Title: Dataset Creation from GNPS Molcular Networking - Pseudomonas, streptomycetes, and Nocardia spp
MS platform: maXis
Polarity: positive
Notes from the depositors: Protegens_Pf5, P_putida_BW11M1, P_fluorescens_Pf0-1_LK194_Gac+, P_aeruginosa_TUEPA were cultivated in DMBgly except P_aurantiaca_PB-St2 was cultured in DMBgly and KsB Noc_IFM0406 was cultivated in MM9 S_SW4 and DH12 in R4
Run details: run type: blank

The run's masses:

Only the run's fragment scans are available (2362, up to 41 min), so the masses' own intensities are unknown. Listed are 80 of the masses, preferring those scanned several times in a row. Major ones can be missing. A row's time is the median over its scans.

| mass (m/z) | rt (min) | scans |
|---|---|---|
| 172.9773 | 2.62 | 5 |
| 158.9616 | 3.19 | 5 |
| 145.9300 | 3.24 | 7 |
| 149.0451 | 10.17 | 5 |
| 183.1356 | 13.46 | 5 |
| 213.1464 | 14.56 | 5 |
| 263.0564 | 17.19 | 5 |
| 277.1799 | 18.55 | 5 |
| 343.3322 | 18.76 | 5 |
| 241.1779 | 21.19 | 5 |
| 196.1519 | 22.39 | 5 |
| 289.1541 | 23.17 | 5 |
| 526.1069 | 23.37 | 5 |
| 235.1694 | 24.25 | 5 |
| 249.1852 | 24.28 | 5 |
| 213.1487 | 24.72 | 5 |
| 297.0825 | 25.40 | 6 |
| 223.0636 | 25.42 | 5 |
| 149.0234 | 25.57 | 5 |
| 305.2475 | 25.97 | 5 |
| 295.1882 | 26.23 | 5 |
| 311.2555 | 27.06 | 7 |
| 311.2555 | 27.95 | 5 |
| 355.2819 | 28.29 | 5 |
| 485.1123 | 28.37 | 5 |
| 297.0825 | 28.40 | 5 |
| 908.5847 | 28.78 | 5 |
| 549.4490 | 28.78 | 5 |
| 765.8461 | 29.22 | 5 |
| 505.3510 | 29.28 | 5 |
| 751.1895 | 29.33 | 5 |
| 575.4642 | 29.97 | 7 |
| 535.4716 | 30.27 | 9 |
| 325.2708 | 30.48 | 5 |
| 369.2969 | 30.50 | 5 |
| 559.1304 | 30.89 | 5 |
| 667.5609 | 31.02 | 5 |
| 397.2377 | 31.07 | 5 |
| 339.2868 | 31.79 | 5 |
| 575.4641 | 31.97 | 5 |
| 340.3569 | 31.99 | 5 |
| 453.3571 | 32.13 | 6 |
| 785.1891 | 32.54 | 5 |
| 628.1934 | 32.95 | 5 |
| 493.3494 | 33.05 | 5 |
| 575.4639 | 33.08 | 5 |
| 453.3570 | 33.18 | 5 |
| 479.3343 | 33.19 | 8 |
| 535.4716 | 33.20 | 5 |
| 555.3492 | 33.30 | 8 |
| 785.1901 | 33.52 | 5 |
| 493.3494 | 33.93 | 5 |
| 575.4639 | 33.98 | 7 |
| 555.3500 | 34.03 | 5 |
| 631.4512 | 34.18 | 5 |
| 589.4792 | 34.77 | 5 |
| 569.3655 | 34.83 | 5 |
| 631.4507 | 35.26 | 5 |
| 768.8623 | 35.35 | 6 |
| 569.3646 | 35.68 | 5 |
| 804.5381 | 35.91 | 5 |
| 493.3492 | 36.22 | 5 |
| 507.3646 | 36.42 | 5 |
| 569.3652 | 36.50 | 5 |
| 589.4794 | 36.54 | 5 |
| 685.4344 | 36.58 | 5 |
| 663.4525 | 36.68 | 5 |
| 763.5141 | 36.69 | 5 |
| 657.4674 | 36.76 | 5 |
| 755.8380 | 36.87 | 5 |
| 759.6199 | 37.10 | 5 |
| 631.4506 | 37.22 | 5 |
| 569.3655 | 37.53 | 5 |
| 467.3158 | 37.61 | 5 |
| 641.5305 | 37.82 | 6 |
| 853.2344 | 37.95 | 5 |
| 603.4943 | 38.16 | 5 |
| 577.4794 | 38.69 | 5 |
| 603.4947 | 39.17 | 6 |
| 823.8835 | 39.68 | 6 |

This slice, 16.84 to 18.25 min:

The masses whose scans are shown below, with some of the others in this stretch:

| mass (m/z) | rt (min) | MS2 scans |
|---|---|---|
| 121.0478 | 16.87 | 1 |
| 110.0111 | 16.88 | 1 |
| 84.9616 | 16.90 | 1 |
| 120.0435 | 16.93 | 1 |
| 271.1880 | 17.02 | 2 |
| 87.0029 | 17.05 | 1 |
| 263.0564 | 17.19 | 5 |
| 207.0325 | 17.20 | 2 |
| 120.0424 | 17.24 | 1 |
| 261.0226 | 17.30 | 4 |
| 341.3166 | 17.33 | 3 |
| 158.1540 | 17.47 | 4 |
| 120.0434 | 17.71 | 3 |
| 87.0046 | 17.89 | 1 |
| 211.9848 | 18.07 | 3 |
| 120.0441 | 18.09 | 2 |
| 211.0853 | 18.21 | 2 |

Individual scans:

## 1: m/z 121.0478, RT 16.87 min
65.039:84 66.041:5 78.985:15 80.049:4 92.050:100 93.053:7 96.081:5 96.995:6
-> [M+H-H2O]+ of C7H7NO2; best candidate, uncertain: 2-Aminobenzoic acid, Nc1ccccc1C(=O)O. What was isolated is the M+1 isotope of that ion.

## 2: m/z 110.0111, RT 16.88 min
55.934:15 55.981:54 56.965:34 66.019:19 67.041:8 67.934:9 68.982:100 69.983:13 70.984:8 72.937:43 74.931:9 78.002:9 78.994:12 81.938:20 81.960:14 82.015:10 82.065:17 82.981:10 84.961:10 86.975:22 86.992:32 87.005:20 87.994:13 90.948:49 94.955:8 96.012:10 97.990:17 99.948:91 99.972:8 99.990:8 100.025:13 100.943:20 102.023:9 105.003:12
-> Likely inorganic or metal-containing ion.

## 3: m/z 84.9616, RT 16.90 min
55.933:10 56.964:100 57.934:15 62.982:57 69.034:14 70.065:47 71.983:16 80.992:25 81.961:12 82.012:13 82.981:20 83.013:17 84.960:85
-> Likely inorganic or metal-containing ion.

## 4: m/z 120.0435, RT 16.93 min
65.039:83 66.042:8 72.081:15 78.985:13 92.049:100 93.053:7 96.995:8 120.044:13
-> Ion formula C7H6NO+; adduct and structure open.
Peaks:
  120.044: precursor
  92.049: C6H6N+ (loss of CO)
  65.039: C5H5+ (loss of C2HNO)

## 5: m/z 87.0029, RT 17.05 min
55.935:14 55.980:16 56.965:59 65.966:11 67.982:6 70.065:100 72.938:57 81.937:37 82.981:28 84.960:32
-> Likely inorganic or metal-containing ion.

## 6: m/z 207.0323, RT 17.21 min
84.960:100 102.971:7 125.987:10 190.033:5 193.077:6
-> Likely inorganic or metal-containing ion.

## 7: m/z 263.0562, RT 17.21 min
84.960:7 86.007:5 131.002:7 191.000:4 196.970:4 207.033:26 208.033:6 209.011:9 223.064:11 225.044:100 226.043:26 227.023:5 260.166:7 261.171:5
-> Likely siloxane background ion.

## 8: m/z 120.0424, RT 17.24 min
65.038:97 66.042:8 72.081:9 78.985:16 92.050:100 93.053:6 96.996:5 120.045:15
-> Ion formula C7H6NO+; adduct and structure open.
Peaks:
  120.045: precursor
  92.050: C6H6N+ (loss of CO)
  65.038: C5H5+ (loss of C2HNO)

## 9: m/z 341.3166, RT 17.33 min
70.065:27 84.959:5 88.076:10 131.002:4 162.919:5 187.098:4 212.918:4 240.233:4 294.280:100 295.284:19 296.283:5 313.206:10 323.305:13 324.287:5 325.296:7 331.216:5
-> Ion formula C20H41N2O2+; adduct and structure open.
Peaks:
  324.287: C20H38NO2+ (loss of NH3)
  323.305: C20H39N2O+ (loss of H2O)
  294.280: C19H36NO+ (loss of CH5NO)
  240.233: C15H30NO+
  88.076: C4H10NO+
  70.065: C4H8N+

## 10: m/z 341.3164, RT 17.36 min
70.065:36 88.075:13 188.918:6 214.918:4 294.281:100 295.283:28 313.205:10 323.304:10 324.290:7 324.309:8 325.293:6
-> Ion formula C20H41N2O2+; adduct and structure open.
Peaks:
  324.290: C20H38NO2+ (loss of NH3)
  323.304: C20H39N2O+ (loss of H2O)
  294.281: C19H36NO+ (loss of CH5NO)
  88.075: C4H10NO+
  70.065: C4H8N+

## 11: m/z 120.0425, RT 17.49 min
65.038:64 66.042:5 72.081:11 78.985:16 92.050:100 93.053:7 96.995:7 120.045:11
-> Ion formula C7H6NO+; adduct and structure open.
Peaks:
  120.045: precursor
  92.050: C6H6N+ (loss of CO)
  65.038: C5H5+ (loss of C2HNO)

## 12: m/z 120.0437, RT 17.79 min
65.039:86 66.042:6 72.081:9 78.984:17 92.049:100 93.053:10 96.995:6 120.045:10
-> Ion formula C7H6NO+; adduct and structure open.
Peaks:
  120.045: precursor
  92.049: C6H6N+ (loss of CO)
  65.039: C5H5+ (loss of C2HNO)

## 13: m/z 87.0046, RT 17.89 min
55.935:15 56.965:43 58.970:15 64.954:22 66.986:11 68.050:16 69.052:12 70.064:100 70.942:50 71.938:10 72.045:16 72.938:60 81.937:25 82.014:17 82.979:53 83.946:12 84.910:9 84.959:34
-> Likely inorganic or metal-containing ion.

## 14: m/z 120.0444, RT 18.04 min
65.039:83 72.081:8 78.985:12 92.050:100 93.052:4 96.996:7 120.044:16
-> Ion formula C7H6NO+; adduct and structure open.
Peaks:
  92.050: C6H6N+ (loss of CO)
  65.039: C5H5+ (loss of C2HNO)

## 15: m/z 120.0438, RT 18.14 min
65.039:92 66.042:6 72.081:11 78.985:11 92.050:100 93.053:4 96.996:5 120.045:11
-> Ion formula C7H6NO+; adduct and structure open.
Peaks:
  120.045: precursor
  92.050: C6H6N+ (loss of CO)
  65.039: C5H5+ (loss of C2HNO)

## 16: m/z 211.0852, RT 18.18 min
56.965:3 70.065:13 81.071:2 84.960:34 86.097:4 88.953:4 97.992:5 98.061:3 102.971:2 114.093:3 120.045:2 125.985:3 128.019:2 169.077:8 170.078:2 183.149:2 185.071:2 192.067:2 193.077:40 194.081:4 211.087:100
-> Likely formula C13H10N2O ([M+H]+, ion C13H11N2O+).

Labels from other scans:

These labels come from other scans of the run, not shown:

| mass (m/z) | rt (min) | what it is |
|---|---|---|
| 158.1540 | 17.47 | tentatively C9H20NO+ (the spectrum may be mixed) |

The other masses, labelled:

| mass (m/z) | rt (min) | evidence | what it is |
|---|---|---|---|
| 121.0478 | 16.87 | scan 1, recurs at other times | perhaps an isotope peak of C7H6NO+ (perhaps background, or a peak's tail) |
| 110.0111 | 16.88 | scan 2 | probably an inorganic or metal-containing ion |
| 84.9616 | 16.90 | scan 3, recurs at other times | probably an inorganic or metal-containing ion (perhaps background, or a peak's tail) |
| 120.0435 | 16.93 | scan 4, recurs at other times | C7H6NO+ (perhaps background, or a peak's tail) |
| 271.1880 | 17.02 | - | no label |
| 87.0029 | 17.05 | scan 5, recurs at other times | probably an inorganic or metal-containing ion (perhaps background, or a peak's tail) |
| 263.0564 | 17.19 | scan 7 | probably a siloxane background ion |
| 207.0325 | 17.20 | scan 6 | probably an inorganic or metal-containing ion |
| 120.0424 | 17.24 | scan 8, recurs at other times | C7H6NO+ (perhaps background, or a peak's tail) |
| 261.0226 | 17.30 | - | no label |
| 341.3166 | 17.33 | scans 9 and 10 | C20H41N2O2+ |
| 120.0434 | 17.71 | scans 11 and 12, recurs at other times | C7H6NO+ (perhaps background, or a peak's tail) |
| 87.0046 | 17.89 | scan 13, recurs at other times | probably an inorganic or metal-containing ion (perhaps background, or a peak's tail) |
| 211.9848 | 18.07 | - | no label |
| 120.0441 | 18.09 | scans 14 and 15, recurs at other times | C7H6NO+ (perhaps background, or a peak's tail) |
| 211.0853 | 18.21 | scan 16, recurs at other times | probably C13H10N2O [M+H]+ (perhaps background, or a peak's tail) |